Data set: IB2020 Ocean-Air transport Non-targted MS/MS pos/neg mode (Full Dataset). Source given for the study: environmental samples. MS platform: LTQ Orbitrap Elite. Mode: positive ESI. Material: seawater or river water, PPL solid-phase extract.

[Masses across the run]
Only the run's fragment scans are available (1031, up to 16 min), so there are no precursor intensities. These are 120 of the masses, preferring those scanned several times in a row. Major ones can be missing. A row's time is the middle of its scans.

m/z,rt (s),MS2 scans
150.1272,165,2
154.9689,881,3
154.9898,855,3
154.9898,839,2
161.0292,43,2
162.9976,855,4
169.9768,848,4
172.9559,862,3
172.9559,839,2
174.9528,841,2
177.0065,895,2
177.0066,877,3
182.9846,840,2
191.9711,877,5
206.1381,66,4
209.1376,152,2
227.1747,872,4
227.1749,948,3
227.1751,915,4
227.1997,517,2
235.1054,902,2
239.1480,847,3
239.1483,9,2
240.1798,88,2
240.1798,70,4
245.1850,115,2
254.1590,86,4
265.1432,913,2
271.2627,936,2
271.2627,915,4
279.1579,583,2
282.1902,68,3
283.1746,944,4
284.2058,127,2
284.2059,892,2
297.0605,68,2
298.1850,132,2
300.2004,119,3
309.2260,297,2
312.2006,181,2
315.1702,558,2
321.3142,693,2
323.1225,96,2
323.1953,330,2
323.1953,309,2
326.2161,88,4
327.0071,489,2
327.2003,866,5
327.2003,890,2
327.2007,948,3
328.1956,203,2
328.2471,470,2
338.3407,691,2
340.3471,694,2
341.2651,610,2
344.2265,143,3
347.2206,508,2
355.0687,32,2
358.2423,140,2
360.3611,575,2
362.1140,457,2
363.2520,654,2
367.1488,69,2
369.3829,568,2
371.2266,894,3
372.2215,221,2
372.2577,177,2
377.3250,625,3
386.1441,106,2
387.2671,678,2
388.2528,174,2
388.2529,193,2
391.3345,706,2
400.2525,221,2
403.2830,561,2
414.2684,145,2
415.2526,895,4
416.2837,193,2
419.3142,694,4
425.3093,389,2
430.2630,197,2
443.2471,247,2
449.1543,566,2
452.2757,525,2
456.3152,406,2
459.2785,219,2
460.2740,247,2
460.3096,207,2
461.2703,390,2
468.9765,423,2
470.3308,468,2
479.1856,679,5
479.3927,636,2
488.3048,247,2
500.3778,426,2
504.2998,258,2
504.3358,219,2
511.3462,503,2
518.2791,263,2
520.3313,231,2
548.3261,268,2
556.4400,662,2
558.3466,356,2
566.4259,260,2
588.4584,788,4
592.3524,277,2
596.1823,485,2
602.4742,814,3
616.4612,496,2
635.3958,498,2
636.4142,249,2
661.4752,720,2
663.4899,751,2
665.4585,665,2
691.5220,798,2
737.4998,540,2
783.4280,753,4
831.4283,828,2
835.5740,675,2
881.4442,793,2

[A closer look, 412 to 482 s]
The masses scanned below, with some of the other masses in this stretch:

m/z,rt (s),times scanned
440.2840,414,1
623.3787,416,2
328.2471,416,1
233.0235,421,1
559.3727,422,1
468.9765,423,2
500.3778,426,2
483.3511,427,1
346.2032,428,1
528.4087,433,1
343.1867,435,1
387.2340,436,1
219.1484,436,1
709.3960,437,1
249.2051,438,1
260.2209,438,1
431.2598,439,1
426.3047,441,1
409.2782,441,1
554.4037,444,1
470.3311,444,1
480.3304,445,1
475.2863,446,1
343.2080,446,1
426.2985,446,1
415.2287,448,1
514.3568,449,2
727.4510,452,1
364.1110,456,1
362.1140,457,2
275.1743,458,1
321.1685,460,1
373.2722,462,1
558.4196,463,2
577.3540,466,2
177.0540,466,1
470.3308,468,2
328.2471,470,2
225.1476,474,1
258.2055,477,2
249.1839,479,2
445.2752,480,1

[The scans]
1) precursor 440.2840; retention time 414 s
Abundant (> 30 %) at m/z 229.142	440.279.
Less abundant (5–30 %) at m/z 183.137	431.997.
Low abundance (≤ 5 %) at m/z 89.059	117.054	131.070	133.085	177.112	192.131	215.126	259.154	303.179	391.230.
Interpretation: C20H42NO9+; most likely C20H38O9 as [M+NH4]+. No structure assigned.
Peak formulas, by exact mass: 440.279 C20H42NO9+ precursor; 229.142 C12H21O4+; 215.126 C11H19O4+; 183.137 C11H19O2+; 133.085 C6H13O3+; 89.059 C4H9O2+
Ranked candidates for C20H38O9 [M+NH4]+: O=C(O)CCCCCCCCC(=O)OCCOCCOCCOCCOCCO 0.48; something else 0.52

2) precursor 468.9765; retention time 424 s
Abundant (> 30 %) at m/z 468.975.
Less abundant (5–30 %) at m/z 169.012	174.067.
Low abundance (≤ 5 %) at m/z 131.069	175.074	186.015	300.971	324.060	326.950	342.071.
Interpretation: Small ions: 131.069 C6H11O3+. Ranked ion formulas (unconfirmed): C15H11NaO14P+, score 0.41.

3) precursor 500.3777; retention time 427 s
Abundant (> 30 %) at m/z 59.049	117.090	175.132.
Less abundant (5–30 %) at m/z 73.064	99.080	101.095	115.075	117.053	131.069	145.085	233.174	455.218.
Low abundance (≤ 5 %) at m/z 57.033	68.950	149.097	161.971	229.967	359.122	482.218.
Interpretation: Likely PPG (8), CC(O)COC(C)COC(C)COC(C)COC(C)COC(C)COC(C)COC(C)CO (C24H50O9, [M+NH4]+). Class: Organooxygen compounds.
Peak formulas, by exact mass: 233.174 C12H25O4+; 175.132 C9H19O3+; 145.085 C7H13O3+; 131.069 C6H11O3+; 117.090 C6H13O2+; 117.053 C5H9O3+; 115.075 C6H11O2+; 101.095 C6H13O+; 99.080 C6H11O+; 73.064 C4H9O+; 59.049 C3H7O+
Ranked candidates for C24H50O9 [M+NH4]+: PPG (8), CC(O)COC(C)COC(C)COC(C)COC(C)COC(C)COC(C)COC(C)CO 0.75; CC(O)COCC(C)OC(C)(C)OC(C)COCC(C)OC(C)(C)OC(C)COCC(C)O 0.05; something else 0.20

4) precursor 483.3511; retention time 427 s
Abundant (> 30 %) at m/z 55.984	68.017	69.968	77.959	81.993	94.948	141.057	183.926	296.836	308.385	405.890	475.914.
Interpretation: Ion formula probably C24H51O9+. This scan alone may not settle the call.

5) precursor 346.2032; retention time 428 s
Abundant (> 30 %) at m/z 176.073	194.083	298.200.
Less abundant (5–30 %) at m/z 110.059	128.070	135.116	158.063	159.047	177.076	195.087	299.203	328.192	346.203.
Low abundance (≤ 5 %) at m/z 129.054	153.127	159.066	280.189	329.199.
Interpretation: Ion formula probably C17H32NO4S+.
Peak formulas, by exact mass: 346.203 C17H32NO4S+ precursor; 328.192 C17H30NO3S+ (H2O lost); 298.200 C16H28NO4+ (CH4S lost); 194.083 C7H16NO3S+ (C10H16O lost); 176.073 C7H14NO2S+ (C10H18O2 lost); 159.047 C7H11O2S+ (C10H21NO2 lost); 158.063 C7H12NOS+ (C10H20O3 lost); 135.116 C10H15+; 128.070 C6H10NO2+; 110.059 C6H8NO+

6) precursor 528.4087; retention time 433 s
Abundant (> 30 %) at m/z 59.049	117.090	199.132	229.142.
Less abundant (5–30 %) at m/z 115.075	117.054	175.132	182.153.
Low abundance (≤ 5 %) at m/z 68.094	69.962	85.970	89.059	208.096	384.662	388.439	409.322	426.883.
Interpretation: C26H58NO9+; most likely C26H54O9 as [M+NH4]+. No structure assigned. This scan alone may not settle the call.
Peak formulas, by exact mass: 229.142 C12H21O4+; 208.096 C11H14NO3+; 199.132 C11H19O3+; 182.153 C11H20NO+; 175.132 C9H19O3+; 117.090 C6H13O2+; 117.054 C5H9O3+; 115.075 C6H11O2+; 89.059 C4H9O2+; 59.049 C3H7O+
Ranked candidates for C26H54O9 [M+NH4]+: CCOC(C)COC(C)COC(C)COC(C)COC(C)COC(C)COC(C)COC(C)CO 0.29; CCOCC(C)OCC(C)OCC(C)OCC(C)OCC(C)OCC(C)OCC(C)OCC(C)O 0.15; something else 0.56

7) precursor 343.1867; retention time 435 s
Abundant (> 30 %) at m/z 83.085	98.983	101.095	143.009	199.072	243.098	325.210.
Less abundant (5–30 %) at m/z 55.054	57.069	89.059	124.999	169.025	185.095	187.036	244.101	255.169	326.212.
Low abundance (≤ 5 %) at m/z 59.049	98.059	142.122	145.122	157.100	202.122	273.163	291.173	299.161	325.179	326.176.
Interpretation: Tentatively bis(2-butoxyethyl) 2-hydroxyethyl phosphate, CCCCOCCOP(=O)(OCCO)OCCOCCCC or a related isomer (C14H31O7P, [M+H]+). Class: Organic phosphoric acids and derivatives.
Peak formulas, by exact mass: 243.098 C8H20O6P+ (C6H12O lost); 199.072 C6H16O5P+ (C8H16O2 lost); 187.036 C4H12O6P+ (C10H20O lost); 185.095 C13H13O+; 169.025 C4H10O5P+ (C10H22O2 lost); 143.009 C2H8O5P+; 124.999 C2H6O4P+; 101.095 C6H13O+; 98.983 H4O4P+; 89.059 C4H9O2+; 83.085 C6H11+; 57.069 C4H9+; 55.054 C4H7+
Ranked candidates for C14H31O7P [M+H]+: bis(2-butoxyethyl) 2-hydroxyethyl phosphate, CCCCOCCOP(=O)(OCCO)OCCOCCCC 0.39; CCCCOCCOCCOP(=O)(O)OCCOCCCC (in silico) 0.04; something else 0.57

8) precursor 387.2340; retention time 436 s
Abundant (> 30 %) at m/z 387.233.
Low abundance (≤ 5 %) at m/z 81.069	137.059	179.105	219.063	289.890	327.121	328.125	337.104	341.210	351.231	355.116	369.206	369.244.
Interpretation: Ion formula C18H36NaO7+; adduct and structure open. This ion alone may not settle the call.

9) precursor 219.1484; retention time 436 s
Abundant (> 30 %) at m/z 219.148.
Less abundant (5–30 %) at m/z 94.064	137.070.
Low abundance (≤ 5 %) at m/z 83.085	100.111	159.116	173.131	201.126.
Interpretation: Likely 1-cyclohexyl-3-phenylurea, O=C(Nc1ccccc1)NC1CCCCC1 (C13H18N2O, [M+H]+).
Peak formulas, by exact mass: 219.148 C13H19N2O+ precursor; 159.116 C12H15+ (CH4N2O lost); 137.070 C7H9N2O+ (C6H10 lost); 100.111 C6H14N+ (C7H5NO lost); 94.064 C6H8N+ (C7H11NO lost); 83.085 C6H11+ (C7H8N2O lost)
Ranked candidates for C13H18N2O [M+H]+: 1-cyclohexyl-3-phenylurea, O=C(Nc1ccccc1)NC1CCCCC1 0.76; something else 0.24

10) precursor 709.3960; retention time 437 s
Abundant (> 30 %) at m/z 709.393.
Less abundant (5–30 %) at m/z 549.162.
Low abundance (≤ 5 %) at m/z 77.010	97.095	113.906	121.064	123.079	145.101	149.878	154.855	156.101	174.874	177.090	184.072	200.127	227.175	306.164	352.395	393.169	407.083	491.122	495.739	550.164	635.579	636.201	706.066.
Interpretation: Ion formula probably C32H62NaO15+. This ion alone may not settle the call.

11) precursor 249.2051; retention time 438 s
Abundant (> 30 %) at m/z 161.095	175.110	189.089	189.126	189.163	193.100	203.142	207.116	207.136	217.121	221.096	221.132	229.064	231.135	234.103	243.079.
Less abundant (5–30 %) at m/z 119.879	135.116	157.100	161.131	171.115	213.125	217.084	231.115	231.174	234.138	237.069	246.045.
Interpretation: Ion formula probably C13H29O4+. The call may need more than this one scan.

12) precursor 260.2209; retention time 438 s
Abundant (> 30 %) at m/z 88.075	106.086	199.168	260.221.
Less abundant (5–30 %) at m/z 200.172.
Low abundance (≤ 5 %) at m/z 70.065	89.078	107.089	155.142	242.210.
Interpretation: Likely N,N-bis(2-hydroxyethyl)decanamide, CCCCCCCCCC(=O)N(CCO)CCO (C14H29NO3, [M+H]+). Class: Fatty Acyls.
Peak formulas, by exact mass: 260.221 C14H30NO3+ precursor; 242.210 C14H28NO2+ (H2O lost); 199.168 C12H23O2+ (C2H7NO lost); 106.086 C4H12NO2+ (piece *N(CCO)CCO); 88.075 C4H10NO+ (C10H20O2 lost); 70.065 C4H8N+ (C10H22O3 lost)
Ranked candidates for C14H29NO3 [M+H]+: N,N-bis(2-hydroxyethyl)decanamide, CCCCCCCCCC(=O)N(CCO)CCO 0.77; something else 0.23

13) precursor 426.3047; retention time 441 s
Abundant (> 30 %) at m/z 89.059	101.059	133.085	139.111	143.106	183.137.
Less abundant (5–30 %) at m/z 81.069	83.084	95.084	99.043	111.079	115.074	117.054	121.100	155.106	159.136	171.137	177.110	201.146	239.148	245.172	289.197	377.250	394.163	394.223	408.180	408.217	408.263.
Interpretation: C20H44NO8+; most likely C20H40O8 as [M+NH4]+. No structure assigned. This scan alone may not settle the call.
Peak formulas, by exact mass: 377.250 C19H37O7+; 239.148 C10H23O6+ (C10H21NO2 lost); 201.146 C11H21O3+; 183.137 C11H19O2+; 177.110 C8H17O4+; 171.137 C10H19O2+; 155.106 C9H15O2+; 143.106 C8H15O2+; 139.111 C9H15O+; 133.085 C6H13O3+; 121.100 C9H13+; 117.054 C5H9O3+; 115.074 C6H11O2+; 111.079 C7H11O+; 101.059 C5H9O2+; 99.043 C5H7O2+; 95.084 C7H11+; 89.059 C4H9O2+; 83.084 C6H11+; 81.069 C6H9+
Ranked candidates for C20H40O8 [M+NH4]+: CC(=O)OCC(C)OCC(C)OCC(C)OCC(C)OCC(C)OCC(C)O (in silico) 0.10; CC(=O)OC(C)COC(C)COC(C)COC(C)COC(C)COC(C)CO (in silico) 0.03; something else 0.87

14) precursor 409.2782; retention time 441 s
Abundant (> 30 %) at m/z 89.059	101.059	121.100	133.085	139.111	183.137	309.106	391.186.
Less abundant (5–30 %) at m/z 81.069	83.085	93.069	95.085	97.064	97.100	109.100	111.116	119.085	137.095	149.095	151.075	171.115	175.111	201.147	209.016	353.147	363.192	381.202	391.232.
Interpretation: Appears at about the same time as scan 13, and together they fit one molecule, C20H40O8, as [M+NH4]+ there and [M+H]+ here. The ion is then C20H41O8+.
Peak formulas, by exact mass: 201.147 C11H21O3+; 183.137 C11H19O2+; 175.111 C12H15O+; 171.115 C13H15+; 151.075 C9H11O2+; 149.095 C10H13O+; 139.111 C9H15O+; 137.095 C9H13O+; 133.085 C6H13O3+; 121.100 C9H13+; 119.085 C9H11+; 111.116 C8H15+; 109.100 C8H13+; 101.059 C5H9O2+; 97.100 C7H13+; 97.064 C6H9O+; 95.085 C7H11+; 93.069 C7H9+; 89.059 C4H9O2+; 83.085 C6H11+; 81.069 C6H9+

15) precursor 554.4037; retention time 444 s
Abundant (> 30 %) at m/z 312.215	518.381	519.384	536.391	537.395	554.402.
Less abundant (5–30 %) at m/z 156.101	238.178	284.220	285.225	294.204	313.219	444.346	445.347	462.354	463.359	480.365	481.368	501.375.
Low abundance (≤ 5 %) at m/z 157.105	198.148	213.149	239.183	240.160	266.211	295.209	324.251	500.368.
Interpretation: C31H56NO7+; most likely C31H55NO7 as [M+H]+. No structure assigned.
Peak formulas, by exact mass: 554.402 C31H56NO7+ precursor; 536.391 C31H54NO6+ (H2O lost); 518.381 C31H52NO5+ (2 H2O lost); 501.375 C28H53O7+ (C3H3N lost); 480.365 C28H50NO5+ (C3H6O2 lost); 463.359 C25H51O7+ (C6H5N lost); 462.354 C28H48NO4+ (C3H8O3 lost); 324.251 C19H34NO3+; 312.215 C17H30NO4+; 295.209 C14H31O6+; 294.204 C17H28NO3+; 284.220 C16H30NO3+; 266.211 C16H28NO2+; 238.178 C14H24NO2+; 198.148 C11H20NO2+; 156.101 C8H14NO2+

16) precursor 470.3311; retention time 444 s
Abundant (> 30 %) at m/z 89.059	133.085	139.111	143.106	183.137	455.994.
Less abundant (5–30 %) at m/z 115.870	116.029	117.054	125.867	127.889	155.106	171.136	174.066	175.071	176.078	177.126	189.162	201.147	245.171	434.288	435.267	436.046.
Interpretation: C22H48NO9+; most likely C22H44O9 as [M+NH4]+. No structure assigned. This scan alone may not settle the call.
Peak formulas, by exact mass: 201.147 C11H21O3+; 189.162 C14H21+; 183.137 C11H19O2+; 177.126 C12H17O+; 174.066 C11H10O2+•; 171.136 C10H19O2+; 155.106 C9H15O2+; 143.106 C8H15O2+; 139.111 C9H15O+; 133.085 C6H13O3+; 117.054 C5H9O3+; 89.059 C4H9O2+

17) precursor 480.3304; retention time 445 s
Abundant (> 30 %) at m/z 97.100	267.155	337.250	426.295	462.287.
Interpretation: Ion formula probably C27H46NO6+. Class: Steroids and steroid derivatives.
Peak formulas, by exact mass: 426.295 C24H42O6+•; 337.250 C24H33O+; 97.100 C7H13+

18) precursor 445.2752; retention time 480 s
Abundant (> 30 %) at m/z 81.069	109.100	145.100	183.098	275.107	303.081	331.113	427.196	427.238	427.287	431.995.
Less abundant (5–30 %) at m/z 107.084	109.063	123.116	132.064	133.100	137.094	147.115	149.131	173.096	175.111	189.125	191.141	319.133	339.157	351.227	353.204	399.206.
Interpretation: Ion formula C21H42NaO8+; adduct and structure open. This ion alone may not settle the call.

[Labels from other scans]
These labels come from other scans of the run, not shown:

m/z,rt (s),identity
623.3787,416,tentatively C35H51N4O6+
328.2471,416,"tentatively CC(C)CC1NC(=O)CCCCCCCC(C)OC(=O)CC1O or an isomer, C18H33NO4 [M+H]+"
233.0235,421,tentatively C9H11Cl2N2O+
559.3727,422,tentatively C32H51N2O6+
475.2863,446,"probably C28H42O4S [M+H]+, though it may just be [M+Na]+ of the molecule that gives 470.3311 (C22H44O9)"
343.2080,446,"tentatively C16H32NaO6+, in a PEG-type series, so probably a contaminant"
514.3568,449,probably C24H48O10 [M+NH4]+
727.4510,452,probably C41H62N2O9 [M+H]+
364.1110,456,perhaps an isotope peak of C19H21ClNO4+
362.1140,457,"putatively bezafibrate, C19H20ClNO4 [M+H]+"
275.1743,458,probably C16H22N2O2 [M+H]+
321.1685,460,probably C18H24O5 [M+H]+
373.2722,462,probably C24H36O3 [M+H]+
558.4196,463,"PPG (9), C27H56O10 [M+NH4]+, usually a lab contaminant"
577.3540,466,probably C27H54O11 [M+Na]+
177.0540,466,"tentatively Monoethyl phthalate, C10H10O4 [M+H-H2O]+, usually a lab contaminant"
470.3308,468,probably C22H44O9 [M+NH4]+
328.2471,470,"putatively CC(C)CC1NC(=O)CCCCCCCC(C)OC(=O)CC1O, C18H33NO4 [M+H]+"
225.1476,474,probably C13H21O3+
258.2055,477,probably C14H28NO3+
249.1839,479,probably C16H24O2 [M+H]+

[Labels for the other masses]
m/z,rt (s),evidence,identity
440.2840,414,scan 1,probably C20H38O9 [M+NH4]+
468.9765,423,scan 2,unknown
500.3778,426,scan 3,"likely PPG (8), C24H50O9 [M+NH4]+, usually a lab contaminant"
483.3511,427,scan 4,tentatively C24H51O9+
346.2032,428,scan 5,tentatively C17H32NO4S+
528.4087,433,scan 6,probably C26H54O9 [M+NH4]+
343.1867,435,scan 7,"tentatively bis(2-butoxyethyl) 2-hydroxyethyl phosphate or an isomer, C14H31O7P [M+H]+, usually a lab contaminant"
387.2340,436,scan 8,"probably C18H36NaO7+, in a PEG-type series, so probably a contaminant"
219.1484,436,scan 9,"likely 1-cyclohexyl-3-phenylurea, C13H18N2O [M+H]+"
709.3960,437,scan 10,tentatively C32H62NaO15+
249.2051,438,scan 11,tentatively C13H29O4+
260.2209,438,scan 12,"likely N,N-bis(2-hydroxyethyl)decanamide, C14H29NO3 [M+H]+, usually a lab contaminant"
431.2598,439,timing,probably [M+Na]+ of the molecule that gives 426.3047 (C20H40O8)
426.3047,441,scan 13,probably C20H40O8 [M+NH4]+
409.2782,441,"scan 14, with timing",probably [M+H]+ of the molecule that gives 426.3047 (C20H40O8)
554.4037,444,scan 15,probably C31H55NO7 [M+H]+
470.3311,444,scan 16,probably C22H44O9 [M+NH4]+
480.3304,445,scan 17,tentatively C27H46NO6+
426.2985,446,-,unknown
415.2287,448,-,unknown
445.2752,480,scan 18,probably C21H42NaO8+

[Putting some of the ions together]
- At 441 s, 3 masses probably come from one molecule, C20H40O8: 426.3047 [M+NH4]+, 409.2782 [M+H]+ and 431.2598 [M+Na]+.